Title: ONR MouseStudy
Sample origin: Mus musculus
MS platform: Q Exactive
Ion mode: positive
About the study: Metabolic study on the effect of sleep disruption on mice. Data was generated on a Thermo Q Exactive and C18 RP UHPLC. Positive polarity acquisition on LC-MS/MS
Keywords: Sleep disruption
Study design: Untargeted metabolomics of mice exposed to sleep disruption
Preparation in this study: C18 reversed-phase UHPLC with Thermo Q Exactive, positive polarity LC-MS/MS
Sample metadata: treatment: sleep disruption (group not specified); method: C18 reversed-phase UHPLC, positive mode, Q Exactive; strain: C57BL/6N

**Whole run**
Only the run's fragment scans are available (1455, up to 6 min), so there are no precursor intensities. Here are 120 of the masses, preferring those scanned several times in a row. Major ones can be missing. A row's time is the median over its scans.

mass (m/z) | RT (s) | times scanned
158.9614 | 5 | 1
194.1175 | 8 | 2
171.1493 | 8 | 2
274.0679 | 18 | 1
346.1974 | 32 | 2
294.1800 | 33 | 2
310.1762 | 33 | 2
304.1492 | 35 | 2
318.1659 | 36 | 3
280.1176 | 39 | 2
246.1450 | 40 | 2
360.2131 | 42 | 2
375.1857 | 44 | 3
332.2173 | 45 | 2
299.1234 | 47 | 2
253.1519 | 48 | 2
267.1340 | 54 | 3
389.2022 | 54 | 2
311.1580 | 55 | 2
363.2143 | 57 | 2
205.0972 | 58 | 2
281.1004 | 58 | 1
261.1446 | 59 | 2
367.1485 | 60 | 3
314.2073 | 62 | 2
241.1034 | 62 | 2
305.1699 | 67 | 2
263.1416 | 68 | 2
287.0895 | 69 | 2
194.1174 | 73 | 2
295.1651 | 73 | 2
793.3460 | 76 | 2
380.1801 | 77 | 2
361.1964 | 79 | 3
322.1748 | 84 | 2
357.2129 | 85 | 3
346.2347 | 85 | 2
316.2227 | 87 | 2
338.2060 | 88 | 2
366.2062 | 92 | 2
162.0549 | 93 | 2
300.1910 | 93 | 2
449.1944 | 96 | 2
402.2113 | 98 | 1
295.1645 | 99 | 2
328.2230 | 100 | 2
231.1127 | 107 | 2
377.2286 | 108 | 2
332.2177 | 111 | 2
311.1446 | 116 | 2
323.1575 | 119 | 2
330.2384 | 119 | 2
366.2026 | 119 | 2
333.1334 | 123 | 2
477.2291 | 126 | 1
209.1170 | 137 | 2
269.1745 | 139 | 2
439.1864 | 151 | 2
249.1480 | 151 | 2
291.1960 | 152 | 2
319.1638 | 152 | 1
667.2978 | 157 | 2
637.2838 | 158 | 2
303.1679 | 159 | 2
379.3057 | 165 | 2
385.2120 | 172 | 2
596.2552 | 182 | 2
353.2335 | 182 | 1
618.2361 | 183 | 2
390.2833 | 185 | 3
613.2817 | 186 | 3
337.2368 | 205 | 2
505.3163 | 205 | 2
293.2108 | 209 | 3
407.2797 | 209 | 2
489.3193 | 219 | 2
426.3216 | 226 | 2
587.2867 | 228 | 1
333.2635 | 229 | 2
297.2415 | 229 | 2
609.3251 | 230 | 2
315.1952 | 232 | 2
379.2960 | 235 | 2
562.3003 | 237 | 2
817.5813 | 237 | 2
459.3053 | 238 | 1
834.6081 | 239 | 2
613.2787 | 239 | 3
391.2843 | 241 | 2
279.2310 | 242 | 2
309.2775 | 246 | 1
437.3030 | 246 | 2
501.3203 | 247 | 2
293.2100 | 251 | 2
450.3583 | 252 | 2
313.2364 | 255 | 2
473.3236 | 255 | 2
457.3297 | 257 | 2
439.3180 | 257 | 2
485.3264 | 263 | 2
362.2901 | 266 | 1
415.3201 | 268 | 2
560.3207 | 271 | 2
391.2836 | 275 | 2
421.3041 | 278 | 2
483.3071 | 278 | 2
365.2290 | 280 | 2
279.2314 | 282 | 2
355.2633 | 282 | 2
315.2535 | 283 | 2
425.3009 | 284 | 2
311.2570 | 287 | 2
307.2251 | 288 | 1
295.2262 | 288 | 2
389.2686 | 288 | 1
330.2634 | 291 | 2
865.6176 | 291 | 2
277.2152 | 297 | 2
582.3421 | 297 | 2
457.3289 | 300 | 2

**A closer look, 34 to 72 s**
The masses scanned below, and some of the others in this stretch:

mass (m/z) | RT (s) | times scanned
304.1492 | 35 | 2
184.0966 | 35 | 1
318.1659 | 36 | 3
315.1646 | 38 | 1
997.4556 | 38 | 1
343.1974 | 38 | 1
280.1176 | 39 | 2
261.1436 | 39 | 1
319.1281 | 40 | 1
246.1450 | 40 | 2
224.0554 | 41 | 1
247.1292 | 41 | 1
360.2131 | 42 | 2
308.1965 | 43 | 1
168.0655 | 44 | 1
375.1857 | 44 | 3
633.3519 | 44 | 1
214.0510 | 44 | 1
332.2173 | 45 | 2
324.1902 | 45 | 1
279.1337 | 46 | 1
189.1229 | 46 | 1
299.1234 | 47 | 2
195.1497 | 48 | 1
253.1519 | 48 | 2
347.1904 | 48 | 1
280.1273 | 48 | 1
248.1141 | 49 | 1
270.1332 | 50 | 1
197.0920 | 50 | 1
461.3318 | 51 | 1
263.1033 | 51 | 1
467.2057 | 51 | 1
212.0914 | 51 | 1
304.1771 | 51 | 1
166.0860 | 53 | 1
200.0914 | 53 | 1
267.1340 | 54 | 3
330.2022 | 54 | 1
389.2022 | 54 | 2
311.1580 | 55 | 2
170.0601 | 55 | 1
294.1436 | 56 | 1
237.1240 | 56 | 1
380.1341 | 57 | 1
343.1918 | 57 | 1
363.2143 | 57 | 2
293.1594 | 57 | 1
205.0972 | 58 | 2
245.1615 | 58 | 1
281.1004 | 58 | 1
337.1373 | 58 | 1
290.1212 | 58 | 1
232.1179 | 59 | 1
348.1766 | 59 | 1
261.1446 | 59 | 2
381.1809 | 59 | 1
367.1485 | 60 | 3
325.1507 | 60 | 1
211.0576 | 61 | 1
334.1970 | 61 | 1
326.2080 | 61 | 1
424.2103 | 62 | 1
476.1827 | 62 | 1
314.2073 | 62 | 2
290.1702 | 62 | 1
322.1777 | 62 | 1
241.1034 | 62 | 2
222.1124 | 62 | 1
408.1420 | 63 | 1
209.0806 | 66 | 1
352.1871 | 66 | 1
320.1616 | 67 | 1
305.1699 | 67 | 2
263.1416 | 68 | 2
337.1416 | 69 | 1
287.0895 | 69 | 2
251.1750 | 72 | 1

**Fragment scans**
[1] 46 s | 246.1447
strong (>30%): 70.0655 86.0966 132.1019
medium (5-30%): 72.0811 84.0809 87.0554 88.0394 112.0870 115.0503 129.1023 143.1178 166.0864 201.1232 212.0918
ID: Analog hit: aspartylleucine | CC(C)CC(NC(=O)C(N)CC(=O)O)C(=O)O | [M+H]+ | delta -0.9840 | +HN -O. That gives C10H19N3O4 ([M+H]+). Suggests O replaced by NH (such as acid to amide). The scaffold is a hypothesis.
Annotated peaks:
201.1232 C9H17N2O3+
166.0864 C9H12NO2+
143.1178 C7H15N2O+
132.1019 C6H14NO2+
129.1023 C6H13N2O+
115.0503 C4H7N2O2+
88.0394 C3H6NO2+
87.0554 C3H7N2O+
86.0966 C5H12N+
84.0809 C5H10N+
72.0811 C4H10N+
70.0655 C4H8N+

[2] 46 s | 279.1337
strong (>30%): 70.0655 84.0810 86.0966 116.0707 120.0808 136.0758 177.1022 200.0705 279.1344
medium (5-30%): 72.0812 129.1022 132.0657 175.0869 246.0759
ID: Ion formula probably C14H19N2O4+. Estimated probability 0.58.
Annotated peaks:
279.1344 C14H19N2O4+ (precursor)
200.0705 C12H10NO2+
177.1022 C10H13N2O+
175.0869 C10H11N2O+
136.0758 C8H10NO+
132.0657 C5H10NO3+
129.1022 C6H13N2O+
120.0808 C8H10N+
116.0707 C5H10NO2+
86.0966 C5H12N+
84.0810 C5H10N+
72.0812 C4H10N+
70.0655 C4H8N+

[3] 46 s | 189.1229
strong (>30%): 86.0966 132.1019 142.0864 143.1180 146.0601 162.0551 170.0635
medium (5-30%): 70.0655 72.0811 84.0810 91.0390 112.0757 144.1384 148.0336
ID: C8H17N2O3+; most likely C8H16N2O3 as [M+H]+. No structure assigned. Estimated probability 0.91. Likely class: Carboxylic acids and derivatives.
Annotated peaks:
143.1180 C7H15N2O+
142.0864 C7H12NO2+
132.1019 C6H14NO2+
112.0757 C6H10NO+
91.0390 C3H7O3+
86.0966 C5H12N+
84.0810 C5H10N+
72.0811 C4H10N+
70.0655 C4H8N+
Possible structures for C8H16N2O3 [M+H]+ (probability):
Gly-Ile, CCC(C)C(NC(=O)CN)C(=O)O, p=23%
Gly-Leu, CC(C)CC(NC(=O)CN)C(=O)O, p=5%
3-methyl-2-(methylcarbamoylamino)pentanoic acid, CCC(C)C(NC(=O)NC)C(=O)O, p=4%
not listed, p=68%

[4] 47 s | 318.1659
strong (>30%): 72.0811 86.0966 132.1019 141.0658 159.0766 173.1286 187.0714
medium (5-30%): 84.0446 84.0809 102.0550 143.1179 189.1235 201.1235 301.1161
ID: C13H24N3O6+; most likely C13H23N3O6 as [M+H]+. No structure assigned. Estimated probability 0.98.
Annotated peaks:
201.1235 C9H17N2O3+
189.1235 C8H17N2O3+
187.0714 C7H11N2O4+
173.1286 C8H17N2O2+
159.0766 C6H11N2O3+
143.1179 C7H15N2O+
141.0658 C6H9N2O2+
132.1019 C6H14NO2+
102.0550 C4H8NO2+
86.0966 C5H12N+
84.0809 C5H10N+
84.0446 C4H6NO+
72.0811 C4H10N+

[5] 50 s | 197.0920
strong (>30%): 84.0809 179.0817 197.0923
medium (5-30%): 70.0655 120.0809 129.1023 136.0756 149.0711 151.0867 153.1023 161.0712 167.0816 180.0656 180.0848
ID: Composition C9H13N2O3+; not identified further. Estimated probability 0.99.
Annotated peaks:
197.0923 C9H13N2O3+ (precursor)
180.0656 C9H10NO3+
179.0817 C9H11N2O2+
167.0816 C8H11N2O2+
161.0712 C9H9N2O+
153.1023 C8H13N2O+
151.0867 C8H11N2O+
149.0711 C8H9N2O+
136.0756 C8H10NO+
120.0809 C8H10N+
84.0809 C5H10N+
70.0655 C4H8N+

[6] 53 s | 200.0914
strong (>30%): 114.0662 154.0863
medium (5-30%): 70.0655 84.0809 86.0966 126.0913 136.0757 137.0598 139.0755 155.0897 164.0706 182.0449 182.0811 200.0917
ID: Composition C9H14NO4+; not identified further. Estimated probability 1.00.
Annotated peaks:
200.0917 C9H14NO4+ (precursor)
182.0811 C9H12NO3+
164.0706 C9H10NO2+
154.0863 C8H12NO2+
139.0755 C8H11O2+
137.0598 C8H9O2+
136.0757 C8H10NO+
126.0913 C7H12NO+
86.0966 C5H12N+
84.0809 C5H10N+
70.0655 C4H8N+
Possible structures for C9H13NO4 [M+H]+ (probability):
1-(2-oxopropanoyl)piperidine-2-carboxylic acid, CC(=O)C(=O)N1CCCCC1C(=O)O, p=14%
not listed, p=86%

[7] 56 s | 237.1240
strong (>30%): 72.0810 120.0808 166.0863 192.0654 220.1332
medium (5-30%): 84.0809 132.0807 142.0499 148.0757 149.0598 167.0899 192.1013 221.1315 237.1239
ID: Composition C12H17N2O3+; not identified further. Estimated probability 1.00.
Annotated peaks:
237.1239 C12H17N2O3+ (precursor)
192.1013 C11H14NO2+
192.0654 C10H10NO3+
166.0863 C9H12NO2+
149.0598 C9H9O2+
148.0757 C9H10NO+
142.0499 C6H8NO3+
132.0807 C9H10N+
120.0808 C8H10N+
84.0809 C5H10N+
72.0810 C4H10N+
Possible structures for C12H16N2O3 [M+H]+ (probability):
Ala-phe, CC(N)C(=O)NC(Cc1ccccc1)C(=O)O, p=29%
2-(ethylcarbamoylamino)-3-phenylpropanoic acid, CCNC(=O)NC(Cc1ccccc1)C(=O)O, p=8%
beta-Ala-Phe, NCCC(=O)NC(Cc1ccccc1)C(=O)O, p=3%
not listed, p=60%

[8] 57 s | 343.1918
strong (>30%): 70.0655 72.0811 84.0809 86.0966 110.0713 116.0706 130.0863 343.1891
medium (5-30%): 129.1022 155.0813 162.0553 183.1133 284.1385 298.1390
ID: Small ions: 116.0706 C5H10NO2+, 86.0966 C5H12N+, 84.0809 C5H10N+, 72.0811 C4H10N+, 70.0655 C4H8N+. Possible markers: 86.0966 (leucine or isoleucine immonium), 84.0809 (lysine or pipecolate immonium), 70.0655 (proline immonium).

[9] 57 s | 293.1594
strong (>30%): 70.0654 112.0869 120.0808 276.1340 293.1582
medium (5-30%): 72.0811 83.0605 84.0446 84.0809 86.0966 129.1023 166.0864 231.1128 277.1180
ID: Candidate ion formulas, none certain: C14H21N4O3+, score 0.74. The first would be C14H20N4O3 as [M+H]+. Assuming C14H21N4O3+: fragments: 276.1340 C14H18N3O3+, 231.1128 C13H15N2O2+, 166.0864 C9H12NO2+, 129.1023 C6H13N2O+, 120.0808 C8H10N+, 112.0869 C5H10N3+, 86.0966 C5H12N+, 84.0809 C5H10N+, 84.0446 C4H6NO+, 83.0605 C4H7N2+, 72.0811 C4H10N+, 70.0654 C4H8N+. Precursor loses NH3 to 276.1340.

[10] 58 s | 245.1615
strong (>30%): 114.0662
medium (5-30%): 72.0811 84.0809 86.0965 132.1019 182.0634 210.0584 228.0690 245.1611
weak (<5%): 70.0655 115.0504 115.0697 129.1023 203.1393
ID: C10H21N4O3+; most likely C10H20N4O3 as [M+H]+. No structure assigned. Estimated probability 0.99.
Annotated peaks:
245.1611 C10H21N4O3+ (precursor)
132.1019 C6H14NO2+
114.0662 C4H8N3O+
86.0965 C5H12N+
84.0809 C5H10N+
72.0811 C4H10N+
Possible structures for C10H20N4O3 [M+H]+ (probability):
CCC(C)C(NC(=O)CN(C)C(=N)N)C(=O)O, p=16%
CC(C)CC(NC(=O)CN(C)C(=N)N)C(=O)O, p=11%
not listed, p=73%

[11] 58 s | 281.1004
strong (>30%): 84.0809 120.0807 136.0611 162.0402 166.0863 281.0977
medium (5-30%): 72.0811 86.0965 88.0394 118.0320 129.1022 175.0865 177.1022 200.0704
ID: Likely 3-hydroxy-2-(7H-purin-6-ylcarbamoylamino)butanoic acid, CC(O)C(NC(=O)Nc1ncnc2nc[nH]c12)C(=O)O (C10H12N6O4, [M+H]+). Estimated probability 0.71.
Annotated peaks:
281.0977 C10H13N6O4+ (precursor)
162.0402 C6H4N5O+
88.0394 C3H6NO2+
84.0809 C5H10N+
72.0811 C4H10N+
Possible structures for C10H12N6O4 [M+H]+ (probability):
3-hydroxy-2-(7H-purin-6-ylcarbamoylamino)butanoic acid, CC(O)C(NC(=O)Nc1ncnc2nc[nH]c12)C(=O)O, p=71%
not listed, p=29%

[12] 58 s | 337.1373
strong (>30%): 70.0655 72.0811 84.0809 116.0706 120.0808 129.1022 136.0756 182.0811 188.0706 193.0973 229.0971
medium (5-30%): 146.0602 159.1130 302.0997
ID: C16H21N2O6+; most likely C16H20N2O6 as [M+H]+. No structure assigned. Estimated probability 0.93. Likely class: Carboxylic acids and derivatives.
Annotated peaks:
229.0971 C13H13N2O2+
193.0973 C10H13N2O2+
188.0706 C11H10NO2+
182.0811 C9H12NO3+
159.1130 C7H15N2O2+
146.0602 C9H8NO+
136.0756 C8H10NO+
129.1022 C6H13N2O+
120.0808 C8H10N+
116.0706 C5H10NO2+
84.0809 C5H10N+
72.0811 C4H10N+
70.0655 C4H8N+

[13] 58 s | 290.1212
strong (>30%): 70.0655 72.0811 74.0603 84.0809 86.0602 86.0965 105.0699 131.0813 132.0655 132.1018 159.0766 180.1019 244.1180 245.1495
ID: Ion formula probably C12H20NO7+. This scan alone may not settle the call. Estimated probability 0.54.
Annotated peaks:
244.1180 C11H18NO5+
180.1019 C10H14NO2+
132.1018 C6H14NO2+
132.0655 C5H10NO3+
105.0699 C8H9+
86.0965 C5H12N+
86.0602 C4H8NO+
84.0809 C5H10N+
74.0603 C3H8NO+
72.0811 C4H10N+
70.0655 C4H8N+

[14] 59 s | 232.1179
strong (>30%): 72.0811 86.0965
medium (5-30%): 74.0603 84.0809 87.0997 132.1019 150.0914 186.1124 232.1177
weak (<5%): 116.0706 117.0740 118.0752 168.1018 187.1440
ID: C10H18NO5+; most likely C10H17NO5 as [M+H]+. No structure assigned. Estimated probability 0.97.
Annotated peaks:
232.1177 C10H18NO5+ (precursor)
186.1124 C9H16NO3+
168.1018 C9H14NO2+
150.0914 C9H12NO+
132.1019 C6H14NO2+
116.0706 C5H10NO2+
86.0965 C5H12N+
84.0809 C5H10N+
74.0603 C3H8NO+
72.0811 C4H10N+

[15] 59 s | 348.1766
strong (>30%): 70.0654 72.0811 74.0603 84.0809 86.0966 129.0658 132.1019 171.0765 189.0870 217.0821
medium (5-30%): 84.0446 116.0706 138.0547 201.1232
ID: C14H26N3O7+; most likely C14H25N3O7 as [M+H]+. No structure assigned. Estimated probability 0.96.
Annotated peaks:
217.0821 C8H13N2O5+
201.1232 C9H17N2O3+
189.0870 C7H13N2O4+
171.0765 C7H11N2O3+
138.0547 C7H8NO2+
132.1019 C6H14NO2+
129.0658 C5H9N2O2+
116.0706 C5H10NO2+
86.0966 C5H12N+
84.0809 C5H10N+
84.0446 C4H6NO+
74.0603 C3H8NO+
72.0811 C4H10N+
70.0654 C4H8N+

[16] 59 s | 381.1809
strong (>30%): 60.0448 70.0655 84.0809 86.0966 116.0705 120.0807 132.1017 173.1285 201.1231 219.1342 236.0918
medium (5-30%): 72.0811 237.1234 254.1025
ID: Candidate ion formulas, none certain: C22H25N2O4+, score 0.48. Small ions: 120.0807 C8H10N+, 116.0705 C5H10NO2+, 86.0966 C5H12N+, 84.0809 C5H10N+, 72.0811 C4H10N+, 70.0655 C4H8N+, 60.0448 C2H6NO+. Possible markers: 120.0807 (phenylalanine immonium), 86.0966 (leucine or isoleucine immonium), 84.0809 (lysine or pipecolate immonium).

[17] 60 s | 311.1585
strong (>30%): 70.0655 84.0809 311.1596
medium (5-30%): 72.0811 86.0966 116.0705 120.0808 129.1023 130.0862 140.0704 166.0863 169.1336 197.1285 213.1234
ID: C15H23N2O5+; most likely C15H22N2O5 as [M+H]+. No structure assigned. Estimated probability 0.70.
Annotated peaks:
311.1596 C15H23N2O5+ (precursor)
213.1234 C10H17N2O3+
197.1285 C10H17N2O2+
169.1336 C9H17N2O+
166.0863 C9H12NO2+
140.0704 C7H10NO2+
130.0862 C6H12NO2+
129.1023 C6H13N2O+
120.0808 C8H10N+
116.0705 C5H10NO2+
86.0966 C5H12N+
84.0809 C5H10N+
72.0811 C4H10N+
70.0655 C4H8N+

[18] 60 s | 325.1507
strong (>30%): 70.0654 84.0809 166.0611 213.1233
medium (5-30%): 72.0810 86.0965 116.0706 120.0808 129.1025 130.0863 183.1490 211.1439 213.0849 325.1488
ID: Ion formula probably C14H21N4O5+. Estimated probability 0.66.
Annotated peaks:
325.1488 C14H21N4O5+ (precursor)
213.1233 C10H17N2O3+
211.1439 C11H19N2O2+
183.1490 C10H19N2O+
166.0611 C7H8N3O2+
130.0863 C6H12NO2+
129.1025 C6H13N2O+
120.0808 C8H10N+
116.0706 C5H10NO2+
86.0965 C5H12N+
84.0809 C5H10N+
72.0810 C4H10N+
70.0654 C4H8N+

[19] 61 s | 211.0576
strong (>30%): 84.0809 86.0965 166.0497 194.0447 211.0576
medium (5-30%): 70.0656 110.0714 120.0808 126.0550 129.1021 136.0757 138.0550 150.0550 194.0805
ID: Unknown.

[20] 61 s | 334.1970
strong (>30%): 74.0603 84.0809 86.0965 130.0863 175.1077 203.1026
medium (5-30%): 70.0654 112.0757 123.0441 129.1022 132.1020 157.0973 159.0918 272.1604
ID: Tentatively Thr-Thr-Leu, CC(C)CC(NC(=O)C(NC(=O)C(N)C(C)O)C(C)O)C(=O)O or a related isomer (C14H27N3O6, [M+H]+). Estimated probability 0.51.
Annotated peaks:
272.1604 C12H22N3O4+
203.1026 C8H15N2O4+
175.1077 C7H15N2O3+
159.0918 C10H11N2+
157.0973 C7H13N2O2+
132.1020 C6H14NO2+
130.0863 C6H12NO2+
129.1022 C6H13N2O+
123.0441 C7H7O2+
112.0757 C6H10NO+
86.0965 C5H12N+
84.0809 C5H10N+
74.0603 C3H8NO+
70.0654 C4H8N+
Possible structures for C14H27N3O6 [M+H]+ (probability):
Thr-Thr-Leu, CC(C)CC(NC(=O)C(NC(=O)C(N)C(C)O)C(C)O)C(=O)O, p=19%
Thr-Thr-Ile, CCC(C)C(NC(=O)C(NC(=O)C(N)C(C)O)C(C)O)C(=O)O, p=7%
not listed, p=74%

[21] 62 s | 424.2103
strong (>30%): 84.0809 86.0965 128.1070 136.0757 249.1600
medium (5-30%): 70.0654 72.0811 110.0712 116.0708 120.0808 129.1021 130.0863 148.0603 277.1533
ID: Tentatively Ile-Tyr-Glu, CCC(C)C(N)C(=O)NC(Cc1ccc(O)cc1)C(=O)NC(CCC(=O)O)C(=O)O or a related isomer (C20H29N3O7, [M+H]+). Estimated probability 0.52. Likely class: Polypeptides.
Annotated peaks:
277.1533 C15H21N2O3+
249.1600 C14H21N2O2+
148.0603 C5H10NO4+
136.0757 C8H10NO+
130.0863 C6H12NO2+
129.1021 C6H13N2O+
128.1070 C7H14NO+
120.0808 C8H10N+
116.0708 C5H10NO2+
110.0712 C5H8N3+
86.0965 C5H12N+
84.0809 C5H10N+
72.0811 C4H10N+
70.0654 C4H8N+
Possible structures for C20H29N3O7 [M+H]+ (probability):
Ile-Tyr-Glu, CCC(C)C(N)C(=O)NC(Cc1ccc(O)cc1)C(=O)NC(CCC(=O)O)C(=O)O, p=43%
Leu-Tyr-Glu, CC(C)CC(N)C(=O)NC(Cc1ccc(O)cc1)C(=O)NC(CCC(=O)O)C(=O)O, p=7%
not listed, p=50%

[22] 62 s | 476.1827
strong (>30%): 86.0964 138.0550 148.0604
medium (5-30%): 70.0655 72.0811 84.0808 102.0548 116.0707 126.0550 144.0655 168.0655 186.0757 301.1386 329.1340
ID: Small ions: 144.0655 C6H10NO3+, 116.0707 C5H10NO2+, 102.0548 C4H8NO2+, 86.0964 C5H12N+, 84.0808 C5H10N+, 72.0811 C4H10N+, 70.0655 C4H8N+. Possible markers: 86.0964 (leucine or isoleucine immonium), 84.0808 (lysine or pipecolate immonium), 70.0655 (proline immonium).

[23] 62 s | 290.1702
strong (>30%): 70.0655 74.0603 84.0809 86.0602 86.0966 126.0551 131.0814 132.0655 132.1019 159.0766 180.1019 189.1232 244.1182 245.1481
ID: C12H24N3O5+; most likely C12H23N3O5 as [M+H]+. No structure assigned. Estimated probability 0.99.
Annotated peaks:
245.1481 C11H21N2O4+
244.1182 C11H18NO5+
189.1232 C8H17N2O3+
180.1019 C10H14NO2+
159.0766 C6H11N2O3+
132.1019 C6H14NO2+
132.0655 C5H10NO3+
131.0814 C5H11N2O2+
126.0551 C6H8NO2+
86.0966 C5H12N+
86.0602 C4H8NO+
84.0809 C5H10N+
74.0603 C3H8NO+
70.0655 C4H8N+

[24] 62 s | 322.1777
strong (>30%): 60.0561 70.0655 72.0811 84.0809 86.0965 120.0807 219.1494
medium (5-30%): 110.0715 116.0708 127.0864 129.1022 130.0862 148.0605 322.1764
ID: Ion formula probably C16H24N3O4+. This scan alone may not settle the call. Estimated probability 0.64.
Annotated peaks:
322.1764 C16H24N3O4+ (precursor)
219.1494 C13H19N2O+
148.0605 C5H10NO4+
130.0862 C6H12NO2+
129.1022 C6H13N2O+
127.0864 C6H11N2O+
120.0807 C8H10N+
116.0708 C5H10NO2+
110.0715 C5H8N3+
86.0965 C5H12N+
84.0809 C5H10N+
72.0811 C4H10N+
70.0655 C4H8N+

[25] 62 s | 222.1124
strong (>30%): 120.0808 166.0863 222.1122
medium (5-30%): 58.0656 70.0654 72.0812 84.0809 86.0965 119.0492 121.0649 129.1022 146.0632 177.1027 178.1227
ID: Level 3: C12H15NO3 | [M+H]+ | N(C(=O)CC)C(Cc1ccccc1)C(=O)O or isomer.
Annotated peaks:
222.1122 C12H16NO3+ (precursor)
178.1227 C11H16NO+
166.0863 C9H12NO2+
121.0649 C8H9O+
120.0808 C8H10N+
119.0492 C8H7O+
86.0965 C5H12N+
84.0809 C5H10N+
72.0812 C4H10N+
70.0654 C4H8N+
58.0656 C3H8N+

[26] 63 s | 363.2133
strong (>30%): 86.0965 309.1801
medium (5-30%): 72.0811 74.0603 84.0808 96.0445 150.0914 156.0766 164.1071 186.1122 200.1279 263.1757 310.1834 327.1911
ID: C16H31N2O7+; most likely C16H30N2O7 as [M+H]+. No structure assigned. Estimated probability 0.82.
Annotated peaks:
327.1911 C16H27N2O5+
309.1801 C16H25N2O4+
263.1757 C15H23N2O2+
200.1279 C10H18NO3+
186.1122 C9H16NO3+
164.1071 C10H14NO+
150.0914 C9H12NO+
96.0445 C5H6NO+
86.0965 C5H12N+
84.0808 C5H10N+
74.0603 C3H8NO+
72.0811 C4H10N+

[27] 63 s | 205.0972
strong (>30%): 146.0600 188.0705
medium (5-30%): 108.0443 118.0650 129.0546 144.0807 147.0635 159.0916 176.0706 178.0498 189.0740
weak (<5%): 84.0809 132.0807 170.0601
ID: [M+H]+ of C11H12N2O2. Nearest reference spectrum Tryptophan, NC(Cc1c[nH]c2ccccc12)C(=O)O; the fit is partial, so an isomer is as likely. The isomer O=C(O)CNCc1c[nH]c2ccccc12 fits about as well.
Annotated peaks:
188.0705 C11H10NO2+
170.0601 C11H8NO+
159.0916 C10H11N2+
146.0600 C9H8NO+
144.0807 C10H10N+
132.0807 C9H10N+
118.0650 C8H8N+

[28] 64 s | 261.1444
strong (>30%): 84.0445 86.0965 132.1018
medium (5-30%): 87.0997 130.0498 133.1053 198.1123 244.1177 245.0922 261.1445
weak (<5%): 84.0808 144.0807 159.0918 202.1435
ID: [M+H]+ of gamma-Glutamylleucine (C11H20N2O5); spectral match. CC(C)CC(NC(=O)CCC(N)C(=O)O)C(=O)O A positional isomer or stereoisomer could give the same spectrum.
Annotated peaks:
261.1445 C11H21N2O5+ (precursor)
244.1177 C11H18NO5+
198.1123 C10H16NO3+
132.1018 C6H14NO2+
130.0498 C5H8NO3+
86.0965 C5H12N+
84.0445 C4H6NO+

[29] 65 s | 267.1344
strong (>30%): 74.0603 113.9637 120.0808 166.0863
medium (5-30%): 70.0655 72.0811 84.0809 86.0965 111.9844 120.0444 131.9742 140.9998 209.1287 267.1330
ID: [M+H]+ of C13H18N2O4; probably H-Thr-Phe-OH, CC(O)C(N)C(=O)NC(Cc1ccccc1)C(=O)O or a near isomer. This scan alone may not settle the call. Estimated probability 0.78.
Annotated peaks:
267.1330 C13H19N2O4+ (precursor)
209.1287 C11H17N2O2+
166.0863 C9H12NO2+
120.0808 C8H10N+
120.0444 C7H6NO+
86.0965 C5H12N+
84.0809 C5H10N+
74.0603 C3H8NO+
72.0811 C4H10N+
70.0655 C4H8N+

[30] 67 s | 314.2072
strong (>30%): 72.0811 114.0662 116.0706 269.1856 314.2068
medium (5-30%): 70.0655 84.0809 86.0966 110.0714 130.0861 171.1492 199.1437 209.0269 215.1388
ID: C15H28N3O4+; most likely C15H27N3O4 as [M+H]+. No structure assigned. Estimated probability 0.84.
Annotated peaks:
314.2068 C15H28N3O4+ (precursor)
269.1856 C14H25N2O3+
215.1388 C10H19N2O3+
199.1437 C10H19N2O2+
171.1492 C9H19N2O+
130.0861 C6H12NO2+
116.0706 C5H10NO2+
114.0662 C4H8N3O+
110.0714 C5H8N3+
86.0966 C5H12N+
84.0809 C5H10N+
72.0811 C4H10N+
70.0655 C4H8N+
Possible structures for C15H27N3O4 [M+H]+ (probability):
Val-Val-Pro, CC(C)C(N)C(=O)NC(C(=O)N1CCCC1C(=O)O)C(C)C, p=46%
not listed, p=54%

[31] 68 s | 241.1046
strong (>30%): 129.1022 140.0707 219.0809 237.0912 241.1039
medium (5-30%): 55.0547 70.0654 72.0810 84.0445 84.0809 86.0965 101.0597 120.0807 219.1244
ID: Small ions: 120.0807 C8H10N+, 86.0965 C5H12N+, 84.0809 C5H10N+, 84.0445 C4H6NO+, 72.0810 C4H10N+, 70.0654 C4H8N+, 55.0547 C4H7+. Possible markers: 86.0965 (leucine or isoleucine immonium), 84.0809 (lysine or pipecolate immonium).

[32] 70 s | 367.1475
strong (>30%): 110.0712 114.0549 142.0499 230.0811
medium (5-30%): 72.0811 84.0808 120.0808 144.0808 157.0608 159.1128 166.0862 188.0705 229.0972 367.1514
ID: C17H23N2O7+; most likely C17H22N2O7 as [M+H]+. No structure assigned. Estimated probability 0.72.
Annotated peaks:
367.1514 C17H23N2O7+ (precursor)
230.0811 C13H12NO3+
229.0972 C13H13N2O2+
188.0705 C11H10NO2+
166.0862 C9H12NO2+
159.1128 C7H15N2O2+
157.0608 C6H9N2O3+
144.0808 C10H10N+
142.0499 C6H8NO3+
120.0808 C8H10N+
114.0549 C5H8NO2+
84.0808 C5H10N+
72.0811 C4H10N+

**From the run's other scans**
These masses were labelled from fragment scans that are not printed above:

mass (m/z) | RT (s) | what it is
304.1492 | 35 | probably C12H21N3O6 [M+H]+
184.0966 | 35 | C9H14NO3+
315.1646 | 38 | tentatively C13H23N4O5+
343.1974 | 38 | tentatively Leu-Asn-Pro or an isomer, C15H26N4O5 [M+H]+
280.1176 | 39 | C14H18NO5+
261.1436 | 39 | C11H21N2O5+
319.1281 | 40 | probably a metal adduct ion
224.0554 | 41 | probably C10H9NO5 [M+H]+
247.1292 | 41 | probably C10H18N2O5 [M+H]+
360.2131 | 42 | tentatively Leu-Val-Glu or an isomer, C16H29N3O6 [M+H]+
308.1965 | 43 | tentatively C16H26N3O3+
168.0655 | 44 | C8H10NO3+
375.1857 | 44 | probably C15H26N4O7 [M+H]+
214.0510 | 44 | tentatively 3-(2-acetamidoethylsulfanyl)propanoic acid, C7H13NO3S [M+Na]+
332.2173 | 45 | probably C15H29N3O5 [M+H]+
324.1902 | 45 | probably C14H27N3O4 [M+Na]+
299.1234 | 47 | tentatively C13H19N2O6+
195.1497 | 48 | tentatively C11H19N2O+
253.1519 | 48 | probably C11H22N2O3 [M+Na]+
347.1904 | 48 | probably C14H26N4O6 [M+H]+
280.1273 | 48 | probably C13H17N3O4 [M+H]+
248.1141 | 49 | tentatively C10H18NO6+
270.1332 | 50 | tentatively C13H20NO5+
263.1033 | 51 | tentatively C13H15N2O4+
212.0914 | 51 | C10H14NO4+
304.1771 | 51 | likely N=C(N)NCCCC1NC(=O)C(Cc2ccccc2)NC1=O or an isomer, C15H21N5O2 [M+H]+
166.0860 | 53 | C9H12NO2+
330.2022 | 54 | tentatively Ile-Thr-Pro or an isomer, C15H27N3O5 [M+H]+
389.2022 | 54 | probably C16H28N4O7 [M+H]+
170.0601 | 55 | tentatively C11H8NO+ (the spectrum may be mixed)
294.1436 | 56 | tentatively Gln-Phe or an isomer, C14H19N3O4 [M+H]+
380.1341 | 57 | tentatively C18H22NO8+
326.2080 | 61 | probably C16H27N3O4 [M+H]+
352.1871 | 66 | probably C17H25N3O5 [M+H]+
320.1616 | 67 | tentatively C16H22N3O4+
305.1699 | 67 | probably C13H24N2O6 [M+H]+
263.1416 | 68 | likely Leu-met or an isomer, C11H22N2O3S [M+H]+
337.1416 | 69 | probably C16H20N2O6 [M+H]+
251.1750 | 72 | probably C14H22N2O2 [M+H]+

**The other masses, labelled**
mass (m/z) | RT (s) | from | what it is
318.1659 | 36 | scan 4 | probably C13H23N3O6 [M+H]+
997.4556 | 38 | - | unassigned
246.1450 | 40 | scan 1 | probably C10H19N3O4 [M+H]+
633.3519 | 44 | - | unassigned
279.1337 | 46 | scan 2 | tentatively C14H19N2O4+
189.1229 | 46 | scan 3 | probably C8H16N2O3 [M+H]+
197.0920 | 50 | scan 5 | C9H13N2O3+
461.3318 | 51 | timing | probably [2M+H]+ of the molecule that gives 253.1519 (C11H22N2O3)
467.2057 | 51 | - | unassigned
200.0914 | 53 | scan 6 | C9H14NO4+
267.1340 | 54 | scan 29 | likely H-Thr-Phe-OH or an isomer, C13H18N2O4 [M+H]+
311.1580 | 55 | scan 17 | probably C15H22N2O5 [M+H]+
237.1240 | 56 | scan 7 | C12H17N2O3+
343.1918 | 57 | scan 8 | unassigned
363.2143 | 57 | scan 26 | probably C16H30N2O7 [M+H]+
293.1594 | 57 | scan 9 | unassigned
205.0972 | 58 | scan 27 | tentatively Tryptophan or an isomer, C11H12N2O2 [M+H]+
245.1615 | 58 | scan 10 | probably C10H20N4O3 [M+H]+
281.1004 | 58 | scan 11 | likely 3-hydroxy-2-(7H-purin-6-ylcarbamoylamino)butanoic acid, C10H12N6O4 [M+H]+
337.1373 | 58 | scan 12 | probably C16H20N2O6 [M+H]+
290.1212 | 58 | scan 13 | tentatively C12H20NO7+
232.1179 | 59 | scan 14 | probably C10H17NO5 [M+H]+
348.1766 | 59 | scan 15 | probably C14H25N3O7 [M+H]+
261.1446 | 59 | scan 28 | putatively gamma-Glutamylleucine or an isomer, C11H20N2O5 [M+H]+
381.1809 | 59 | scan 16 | unassigned
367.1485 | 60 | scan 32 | probably C17H22N2O7 [M+H]+
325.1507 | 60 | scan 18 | tentatively C14H21N4O5+
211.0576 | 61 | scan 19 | unassigned
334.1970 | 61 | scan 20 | tentatively Thr-Thr-Leu or an isomer, C14H27N3O6 [M+H]+
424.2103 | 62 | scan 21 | tentatively Ile-Tyr-Glu or an isomer, C20H29N3O7 [M+H]+
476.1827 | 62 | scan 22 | unassigned
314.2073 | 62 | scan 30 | probably C15H27N3O4 [M+H]+
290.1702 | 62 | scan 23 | probably C12H23N3O5 [M+H]+
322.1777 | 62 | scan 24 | tentatively C16H24N3O4+
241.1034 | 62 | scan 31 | unassigned
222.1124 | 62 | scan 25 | tentatively CCC(=O)NC(Cc1ccccc1)C(=O)O or an isomer, C12H15NO3 [M+H]+
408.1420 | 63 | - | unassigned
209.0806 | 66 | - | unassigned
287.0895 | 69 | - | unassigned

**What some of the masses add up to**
- At 48 s, 2 masses probably come from one molecule, C11H22N2O3: 253.1519 [M+Na]+ and 461.3318 [2M+H]+.